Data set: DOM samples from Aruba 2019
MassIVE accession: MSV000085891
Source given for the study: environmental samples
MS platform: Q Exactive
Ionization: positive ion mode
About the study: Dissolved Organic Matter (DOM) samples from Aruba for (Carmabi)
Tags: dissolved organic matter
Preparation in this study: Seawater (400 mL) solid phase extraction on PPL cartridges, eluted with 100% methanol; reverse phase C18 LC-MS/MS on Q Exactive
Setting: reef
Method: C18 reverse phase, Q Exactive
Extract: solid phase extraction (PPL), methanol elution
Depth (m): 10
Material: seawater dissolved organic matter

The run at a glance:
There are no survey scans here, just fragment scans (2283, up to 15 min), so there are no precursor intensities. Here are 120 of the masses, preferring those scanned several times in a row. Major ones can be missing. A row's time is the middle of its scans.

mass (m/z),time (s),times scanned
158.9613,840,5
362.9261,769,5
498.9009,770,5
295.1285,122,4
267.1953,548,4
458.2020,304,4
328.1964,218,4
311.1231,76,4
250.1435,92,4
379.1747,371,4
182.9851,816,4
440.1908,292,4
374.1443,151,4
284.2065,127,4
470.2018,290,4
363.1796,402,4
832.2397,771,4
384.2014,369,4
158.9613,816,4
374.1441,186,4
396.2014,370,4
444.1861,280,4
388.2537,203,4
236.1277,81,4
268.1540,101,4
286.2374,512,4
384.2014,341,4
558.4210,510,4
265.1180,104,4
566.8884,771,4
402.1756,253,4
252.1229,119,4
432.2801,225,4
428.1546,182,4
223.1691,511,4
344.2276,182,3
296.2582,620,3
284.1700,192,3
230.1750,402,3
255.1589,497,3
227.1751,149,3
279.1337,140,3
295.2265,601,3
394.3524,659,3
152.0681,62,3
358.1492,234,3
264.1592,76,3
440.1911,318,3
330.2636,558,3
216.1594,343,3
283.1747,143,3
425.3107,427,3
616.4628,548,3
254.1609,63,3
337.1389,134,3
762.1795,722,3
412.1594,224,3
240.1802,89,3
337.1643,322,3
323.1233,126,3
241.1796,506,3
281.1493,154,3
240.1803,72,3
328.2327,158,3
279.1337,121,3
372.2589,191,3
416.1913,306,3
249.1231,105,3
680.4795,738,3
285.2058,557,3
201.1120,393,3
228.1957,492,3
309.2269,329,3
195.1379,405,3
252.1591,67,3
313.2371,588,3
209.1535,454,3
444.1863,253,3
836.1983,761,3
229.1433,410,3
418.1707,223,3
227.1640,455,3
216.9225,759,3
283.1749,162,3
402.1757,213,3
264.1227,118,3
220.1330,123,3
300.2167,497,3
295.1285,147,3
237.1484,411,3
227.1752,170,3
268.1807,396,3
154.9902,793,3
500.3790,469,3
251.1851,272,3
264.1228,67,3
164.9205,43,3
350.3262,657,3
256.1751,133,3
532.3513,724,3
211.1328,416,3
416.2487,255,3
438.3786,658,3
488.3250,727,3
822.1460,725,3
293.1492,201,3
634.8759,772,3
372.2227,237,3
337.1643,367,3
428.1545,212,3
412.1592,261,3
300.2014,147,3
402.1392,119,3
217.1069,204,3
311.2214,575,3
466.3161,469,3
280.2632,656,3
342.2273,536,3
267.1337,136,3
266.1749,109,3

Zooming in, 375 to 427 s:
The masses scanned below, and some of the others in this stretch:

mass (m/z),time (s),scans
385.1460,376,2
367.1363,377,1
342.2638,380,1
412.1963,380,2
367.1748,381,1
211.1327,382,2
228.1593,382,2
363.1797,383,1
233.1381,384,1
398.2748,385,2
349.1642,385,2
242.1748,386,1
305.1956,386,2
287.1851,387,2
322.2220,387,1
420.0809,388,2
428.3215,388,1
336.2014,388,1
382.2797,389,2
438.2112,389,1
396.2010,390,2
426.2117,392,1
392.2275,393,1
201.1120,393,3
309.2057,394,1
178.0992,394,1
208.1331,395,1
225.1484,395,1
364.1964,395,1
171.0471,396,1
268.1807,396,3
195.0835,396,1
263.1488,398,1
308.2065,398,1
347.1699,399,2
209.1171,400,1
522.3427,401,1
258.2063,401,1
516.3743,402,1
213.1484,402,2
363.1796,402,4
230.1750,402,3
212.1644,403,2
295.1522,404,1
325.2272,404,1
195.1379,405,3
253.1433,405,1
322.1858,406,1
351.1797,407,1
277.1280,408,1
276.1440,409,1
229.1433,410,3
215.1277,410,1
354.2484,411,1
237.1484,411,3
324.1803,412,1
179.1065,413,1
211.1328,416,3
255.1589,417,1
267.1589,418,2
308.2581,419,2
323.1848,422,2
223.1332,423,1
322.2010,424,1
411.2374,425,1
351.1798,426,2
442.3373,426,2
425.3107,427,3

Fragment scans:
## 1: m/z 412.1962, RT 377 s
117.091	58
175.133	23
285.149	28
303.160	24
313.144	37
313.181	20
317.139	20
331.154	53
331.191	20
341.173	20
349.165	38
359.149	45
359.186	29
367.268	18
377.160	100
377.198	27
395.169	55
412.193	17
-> Assigned product ions: 377.160 C20H25O7+, 359.149 C20H23O6+, 349.165 C19H25O6+, 331.154 C19H23O5+, 313.144 C19H21O4+, 117.091 C6H13O2+. C20H30NO8+; most likely C20H26O8 as [M+NH4]+. No structure assigned.

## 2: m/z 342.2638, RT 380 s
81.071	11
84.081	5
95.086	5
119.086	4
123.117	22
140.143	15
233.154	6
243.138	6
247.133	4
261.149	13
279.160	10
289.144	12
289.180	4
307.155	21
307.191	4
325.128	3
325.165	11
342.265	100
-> Peaks explained: 140.143 C9H18N+, 123.117 C9H15+, 119.086 C9H11+, 95.086 C7H11+, 84.081 C5H10N+, 81.071 C6H9+. Best ion formula, uncertain: C19H36NO4+.

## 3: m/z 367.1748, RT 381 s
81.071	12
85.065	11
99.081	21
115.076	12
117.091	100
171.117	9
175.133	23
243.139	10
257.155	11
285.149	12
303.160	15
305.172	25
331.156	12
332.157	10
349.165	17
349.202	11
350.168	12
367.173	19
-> The ion is C19H27O7+.

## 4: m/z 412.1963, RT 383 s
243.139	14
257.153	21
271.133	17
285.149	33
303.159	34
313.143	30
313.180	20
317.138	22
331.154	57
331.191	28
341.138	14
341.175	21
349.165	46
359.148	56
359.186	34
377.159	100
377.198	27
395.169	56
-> C20H30NO8+; most likely C20H26O8 as [M+NH4]+. No structure assigned.

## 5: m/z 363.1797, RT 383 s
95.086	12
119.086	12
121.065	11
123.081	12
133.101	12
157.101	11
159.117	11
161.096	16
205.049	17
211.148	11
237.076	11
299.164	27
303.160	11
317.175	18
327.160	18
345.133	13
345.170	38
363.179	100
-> The ion is C20H27O6+.

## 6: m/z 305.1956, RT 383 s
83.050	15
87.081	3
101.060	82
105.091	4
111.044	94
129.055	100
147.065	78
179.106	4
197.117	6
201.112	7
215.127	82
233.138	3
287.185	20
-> Assigned ions: 129.055 C6H9O3+, 111.044 C6H7O2+. C15H29O6+; most likely C15H28O6 as [M+H]+. No structure assigned. Likely class: Fatty Acyls.
Structure candidates for C15H28O6 [M+H]+, most likely first: CC(C)(CO)COC(=O)CCCCC(=O)OCCCCO (in silico) (0.09); O=C(CCCCC(=O)OCCCCCO)OCCCCO (in silico) (0.06); not listed (0.85)

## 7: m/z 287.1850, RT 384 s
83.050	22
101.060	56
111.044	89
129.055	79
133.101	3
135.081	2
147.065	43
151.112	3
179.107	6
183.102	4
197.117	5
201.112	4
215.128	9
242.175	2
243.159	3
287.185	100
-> Comes out with scan 6, and the two masses fit one molecule, C15H28O6, as [M+H]+ there and [M+H-H2O]+ here. The ion is then C15H27O5+.

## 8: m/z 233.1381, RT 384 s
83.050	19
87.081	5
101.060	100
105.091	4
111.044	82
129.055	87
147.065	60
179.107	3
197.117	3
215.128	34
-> Assigned ions: 147.065 C6H11O4+, 129.055 C6H9O3+, 111.044 C6H7O2+, 101.060 C5H9O2+. C11H21O5+; most likely C11H20O5 as [M+H]+. No structure assigned. Likely class: Hydroxy acids and derivatives.
Structure candidates for C11H20O5 [M+H]+, most likely first: neopentyl glycol adipate, CC(C)(CO)COC(=O)CCCCC(=O)O (0.32); 6-(3-hydroxypentoxy)-6-oxohexanoic acid, CCC(O)CCOC(=O)CCCCC(=O)O (0.04); not listed (0.64)

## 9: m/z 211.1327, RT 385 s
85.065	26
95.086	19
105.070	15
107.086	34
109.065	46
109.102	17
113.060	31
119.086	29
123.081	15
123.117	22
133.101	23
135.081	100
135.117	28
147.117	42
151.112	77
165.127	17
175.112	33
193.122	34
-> The ion is C12H19O3+.

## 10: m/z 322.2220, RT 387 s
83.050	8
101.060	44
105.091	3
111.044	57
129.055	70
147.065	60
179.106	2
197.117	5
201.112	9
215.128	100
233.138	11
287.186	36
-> Comes out with scan 6, and the two masses fit one molecule, C15H28O6, as [M+H]+ there and [M+NH4]+ here. The ion is then C15H32NO6+.

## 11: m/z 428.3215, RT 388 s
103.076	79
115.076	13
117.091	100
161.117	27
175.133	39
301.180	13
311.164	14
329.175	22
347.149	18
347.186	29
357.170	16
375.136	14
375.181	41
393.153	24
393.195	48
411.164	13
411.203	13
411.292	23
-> Assigned product ions: 117.091 C6H13O2+, 103.076 C5H11O2+. C20H46NO8+; most likely C20H42O8 as [M+NH4]+. No structure assigned. Some main peaks are unassigned, so the spectrum may be mixed.

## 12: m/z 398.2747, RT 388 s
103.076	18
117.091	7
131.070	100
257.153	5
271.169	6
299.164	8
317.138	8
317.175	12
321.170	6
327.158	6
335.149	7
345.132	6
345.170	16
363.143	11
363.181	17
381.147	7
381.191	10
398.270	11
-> Fragments: 131.070 C6H11O3+, 103.076 C5H11O2+. C18H40NO8+; most likely C18H36O8 as [M+NH4]+. No structure assigned.
Structure candidates for C18H36O8 [M+NH4]+, most likely first: CC(O)COC(C)COC(C)COC(C)COC(C)COC(C)C(=O)O (in silico) (0.13); CC(O)COC(C)COC(C)COC(C)C(=O)OC(C)COC(C)CO (0.04); not listed (0.83)

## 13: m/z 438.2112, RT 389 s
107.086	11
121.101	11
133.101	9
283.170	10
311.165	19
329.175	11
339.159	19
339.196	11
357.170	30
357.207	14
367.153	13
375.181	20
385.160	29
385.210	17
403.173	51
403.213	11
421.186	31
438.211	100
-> The ion is C22H32NO8+.

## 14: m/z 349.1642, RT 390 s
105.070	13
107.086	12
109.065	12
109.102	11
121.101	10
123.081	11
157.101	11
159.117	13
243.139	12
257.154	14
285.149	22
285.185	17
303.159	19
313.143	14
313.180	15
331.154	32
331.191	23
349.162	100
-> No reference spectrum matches. Formula: undetermined. Losses from the precursor: H2O to 331.154, 2 H2O to 313.143, CH2O2 to 303.159, CH2O2 + H2O to 285.149. By mass alone: 159.117 C12H15+, 109.102 C8H13+, 109.065 C7H9O+, 107.086 C8H11+, 105.070 C8H9+.

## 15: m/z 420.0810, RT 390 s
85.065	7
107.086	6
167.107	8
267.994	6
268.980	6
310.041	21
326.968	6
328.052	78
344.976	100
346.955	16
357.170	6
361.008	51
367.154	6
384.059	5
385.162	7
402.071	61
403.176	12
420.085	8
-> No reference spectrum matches. Formula: undetermined. Losses from the precursor: H2O to 402.071, C3H9N to 361.008. By mass alone: 107.086 C8H11+, 85.065 C5H9O+.

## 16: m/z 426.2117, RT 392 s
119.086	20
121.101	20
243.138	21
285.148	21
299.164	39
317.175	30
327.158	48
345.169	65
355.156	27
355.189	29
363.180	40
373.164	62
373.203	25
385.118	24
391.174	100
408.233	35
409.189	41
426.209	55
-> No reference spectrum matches. Formula: undetermined. By mass alone: 121.101 C9H13+, 119.086 C9H11+.

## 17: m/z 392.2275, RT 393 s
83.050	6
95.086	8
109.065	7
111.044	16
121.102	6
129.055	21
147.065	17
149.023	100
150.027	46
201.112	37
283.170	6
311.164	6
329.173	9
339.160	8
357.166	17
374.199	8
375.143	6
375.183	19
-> C18H34NO8+; most likely C18H30O8 as [M+NH4]+. No structure assigned.

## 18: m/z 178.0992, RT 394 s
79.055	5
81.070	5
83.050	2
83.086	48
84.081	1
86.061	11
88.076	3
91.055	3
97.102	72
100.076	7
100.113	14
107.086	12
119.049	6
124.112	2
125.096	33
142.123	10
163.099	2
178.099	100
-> Tentatively 8-chlorooctanamide, NC(=O)CCCCCCCCl (C8H16ClNO, [M+H]+).
Structure candidates for C8H16ClNO [M+H]+, most likely first: 8-chlorooctanamide, NC(=O)CCCCCCCCl (0.64); not listed (0.36)

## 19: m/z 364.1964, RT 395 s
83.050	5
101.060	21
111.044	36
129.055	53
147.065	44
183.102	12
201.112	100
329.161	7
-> Peaks explained: 201.112 C10H17O4+, 129.055 C6H9O3+. Tentatively 6-[4-(5-carboxypentanoyloxy)butoxy]-6-oxohexanoic acid, O=C(O)CCCCC(=O)OCCCCOC(=O)CCCCC(=O)O (C16H26O8, [M+NH4]+). Likely class: Carboxylic acids and derivatives.
Structure candidates for C16H26O8 [M+NH4]+, most likely first: 6-[4-(5-carboxypentanoyloxy)butoxy]-6-oxohexanoic acid, O=C(O)CCCCC(=O)OCCCCOC(=O)CCCCC(=O)O (0.63); 6-[3-(5-carboxypentanoyloxy)butoxy]-6-oxohexanoic acid, CC(CCOC(=O)CCCCC(=O)O)OC(=O)CCCCC(=O)O (0.15); not listed (0.22)

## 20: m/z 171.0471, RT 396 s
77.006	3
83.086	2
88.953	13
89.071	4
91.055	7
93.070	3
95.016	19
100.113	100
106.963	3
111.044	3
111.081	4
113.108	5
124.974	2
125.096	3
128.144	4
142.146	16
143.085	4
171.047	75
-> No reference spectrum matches. Formula: undetermined. By mass alone: 91.055 C7H7+.

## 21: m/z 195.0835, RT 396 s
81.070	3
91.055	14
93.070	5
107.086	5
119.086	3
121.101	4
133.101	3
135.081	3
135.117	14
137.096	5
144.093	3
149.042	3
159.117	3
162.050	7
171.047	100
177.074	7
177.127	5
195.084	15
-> Best ion formula, uncertain: C11H15OS+. The call may need more than this one scan. Some main peaks are unassigned, so the spectrum may be mixed.

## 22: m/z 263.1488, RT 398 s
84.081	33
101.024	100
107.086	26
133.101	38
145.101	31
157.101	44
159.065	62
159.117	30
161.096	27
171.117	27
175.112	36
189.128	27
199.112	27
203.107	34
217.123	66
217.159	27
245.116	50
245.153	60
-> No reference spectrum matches. Formula: undetermined. By mass alone: 101.024 C4H5O3+, 84.081 C5H10N+.

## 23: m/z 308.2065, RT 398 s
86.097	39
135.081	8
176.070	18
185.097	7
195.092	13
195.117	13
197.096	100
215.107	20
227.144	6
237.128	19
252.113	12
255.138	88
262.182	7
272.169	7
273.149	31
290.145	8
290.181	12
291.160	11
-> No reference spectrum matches. Formula: undetermined. By mass alone: 135.081 C9H11O+, 86.097 C5H12N+.

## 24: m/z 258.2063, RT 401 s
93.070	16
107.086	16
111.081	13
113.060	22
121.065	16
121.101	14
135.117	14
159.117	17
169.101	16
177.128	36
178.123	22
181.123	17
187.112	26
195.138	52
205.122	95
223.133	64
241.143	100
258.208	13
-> Fragment formulas: 195.138 C12H19O2+, 177.128 C12H17O+. The ion is C14H28NO3+.

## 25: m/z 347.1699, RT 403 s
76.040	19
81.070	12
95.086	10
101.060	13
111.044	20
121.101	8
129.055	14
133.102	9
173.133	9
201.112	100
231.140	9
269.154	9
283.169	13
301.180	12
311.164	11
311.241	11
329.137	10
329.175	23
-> Appears at about the same time as scan 19, and the two masses fit one molecule, C16H26O8, as [M+NH4]+ there and [M+H]+ here. So this ion is probably C16H27O8+.

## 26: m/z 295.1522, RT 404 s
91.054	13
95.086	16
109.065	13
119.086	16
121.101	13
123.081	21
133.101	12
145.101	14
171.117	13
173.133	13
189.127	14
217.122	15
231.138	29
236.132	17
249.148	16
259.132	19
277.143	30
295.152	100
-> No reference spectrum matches. Formula: undetermined. Losses from the precursor: H2O to 277.143, 2 H2O to 259.132, CH2O2 to 249.148, CH2O2 + H2O to 231.138. By mass alone: 145.101 C11H13+, 123.081 C8H11O+, 119.086 C9H11+, 95.086 C7H11+, 91.054 C7H7+.

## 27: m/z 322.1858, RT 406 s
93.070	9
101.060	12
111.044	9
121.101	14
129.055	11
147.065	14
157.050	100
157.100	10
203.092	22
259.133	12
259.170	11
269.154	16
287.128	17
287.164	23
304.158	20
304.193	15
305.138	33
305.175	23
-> Assigned product ions: 203.092 C9H15O5+, 157.050 C7H9O4+. Best ion formula, uncertain: C14H28NO7+.

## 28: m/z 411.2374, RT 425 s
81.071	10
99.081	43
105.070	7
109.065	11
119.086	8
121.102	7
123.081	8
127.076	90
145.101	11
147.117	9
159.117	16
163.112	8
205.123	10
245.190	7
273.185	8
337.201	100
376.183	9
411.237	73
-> Assigned product ions: 337.201 C19H29O5+, 127.076 C7H11O2+. C22H35O7+; most likely C22H34O7 as [M+H]+. No structure assigned.

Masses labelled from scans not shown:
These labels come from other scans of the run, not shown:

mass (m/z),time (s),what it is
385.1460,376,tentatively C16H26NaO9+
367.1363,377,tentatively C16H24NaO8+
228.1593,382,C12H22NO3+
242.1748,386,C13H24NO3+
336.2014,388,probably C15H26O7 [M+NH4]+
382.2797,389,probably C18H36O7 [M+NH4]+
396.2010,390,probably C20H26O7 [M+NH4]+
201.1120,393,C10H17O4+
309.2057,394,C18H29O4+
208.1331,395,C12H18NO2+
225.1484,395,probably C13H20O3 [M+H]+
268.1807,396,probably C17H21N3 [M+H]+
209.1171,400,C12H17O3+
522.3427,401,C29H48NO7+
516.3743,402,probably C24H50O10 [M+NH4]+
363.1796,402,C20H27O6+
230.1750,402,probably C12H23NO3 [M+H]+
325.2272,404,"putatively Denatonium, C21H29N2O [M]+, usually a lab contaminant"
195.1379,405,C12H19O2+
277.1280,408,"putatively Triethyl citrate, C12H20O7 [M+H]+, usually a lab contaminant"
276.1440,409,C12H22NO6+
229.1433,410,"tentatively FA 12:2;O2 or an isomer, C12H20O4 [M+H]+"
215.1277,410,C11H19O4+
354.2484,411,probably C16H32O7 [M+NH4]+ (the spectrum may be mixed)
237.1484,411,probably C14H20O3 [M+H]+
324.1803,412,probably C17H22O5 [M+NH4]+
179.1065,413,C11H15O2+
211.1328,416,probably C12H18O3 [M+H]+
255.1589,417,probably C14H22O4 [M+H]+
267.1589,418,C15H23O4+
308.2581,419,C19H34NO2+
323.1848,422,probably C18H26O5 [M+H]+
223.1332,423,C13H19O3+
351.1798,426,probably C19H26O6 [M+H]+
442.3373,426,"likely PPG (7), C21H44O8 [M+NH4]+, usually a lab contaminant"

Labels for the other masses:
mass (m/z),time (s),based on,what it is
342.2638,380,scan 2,tentatively C19H36NO4+
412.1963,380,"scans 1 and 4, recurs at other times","probably C20H26O8 [M+NH4]+ (perhaps background, or a peak's tail)"
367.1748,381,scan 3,C19H27O7+
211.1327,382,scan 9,C12H19O3+
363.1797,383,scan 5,C20H27O6+
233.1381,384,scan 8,probably C11H20O5 [M+H]+
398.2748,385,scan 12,probably C18H36O8 [M+NH4]+
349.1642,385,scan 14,unassigned
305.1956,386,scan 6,probably C15H28O6 [M+H]+
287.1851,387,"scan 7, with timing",probably [M+H-H2O]+ of the molecule that gives 305.1956 (C15H28O6)
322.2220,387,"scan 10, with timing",probably [M+NH4]+ of the molecule that gives 305.1956 (C15H28O6)
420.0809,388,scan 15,unassigned
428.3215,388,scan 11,probably C20H42O8 [M+NH4]+ (the spectrum may be mixed)
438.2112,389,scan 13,C22H32NO8+
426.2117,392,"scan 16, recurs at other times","unassigned (perhaps background, or a peak's tail)"
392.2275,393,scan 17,probably C18H30O8 [M+NH4]+
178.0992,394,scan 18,"tentatively 8-chlorooctanamide, C8H16ClNO [M+H]+"
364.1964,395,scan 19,"tentatively 6-[4-(5-carboxypentanoyloxy)butoxy]-6-oxohexanoic acid, C16H26O8 [M+NH4]+, usually a lab contaminant"
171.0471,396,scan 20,unassigned
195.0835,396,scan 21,tentatively C11H15OS+ (the spectrum may be mixed)
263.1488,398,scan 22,unassigned
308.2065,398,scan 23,unassigned
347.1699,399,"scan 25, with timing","probably [M+H]+ of the molecule that gives 364.1964 (C16H26O8), usually a lab contaminant"
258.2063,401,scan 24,C14H28NO3+
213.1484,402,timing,probably [M+H-NH3]+ of the molecule that gives 230.1750 (C12H23NO3)
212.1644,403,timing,probably [M+H-H2O]+ of the molecule that gives 230.1750 (C12H23NO3)
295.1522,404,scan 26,unassigned
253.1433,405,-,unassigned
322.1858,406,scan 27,tentatively C14H28NO7+
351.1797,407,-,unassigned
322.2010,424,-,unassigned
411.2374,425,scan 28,probably C22H34O7 [M+H]+
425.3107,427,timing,"probably [M+H]+ of the molecule that gives 442.3373 (likely PPG (7)), usually a lab contaminant"

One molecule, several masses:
- At 386 s, 3 masses probably come from one molecule, C15H28O6: 305.1956 [M+H]+, 322.2220 [M+NH4]+ and 287.1851 [M+H-H2O]+.
- At 395 s, 2 masses probably come from one molecule, tentatively 6-[4-(5-carboxypentanoyloxy)butoxy]-6-oxohexanoic acid (C16H26O8), usually a lab contaminant: 364.1964 [M+NH4]+ and 347.1699 [M+H]+.
- At 402 s, 3 masses probably come from one molecule, C12H23NO3: 230.1750 [M+H]+, 212.1644 [M+H-H2O]+ and 213.1484 [M+H-NH3]+.
- At 426 s, 2 masses probably come from one molecule, likely PPG (7) (C21H44O8), usually a lab contaminant: 442.3373 [M+NH4]+ and 425.3107 [M+H]+.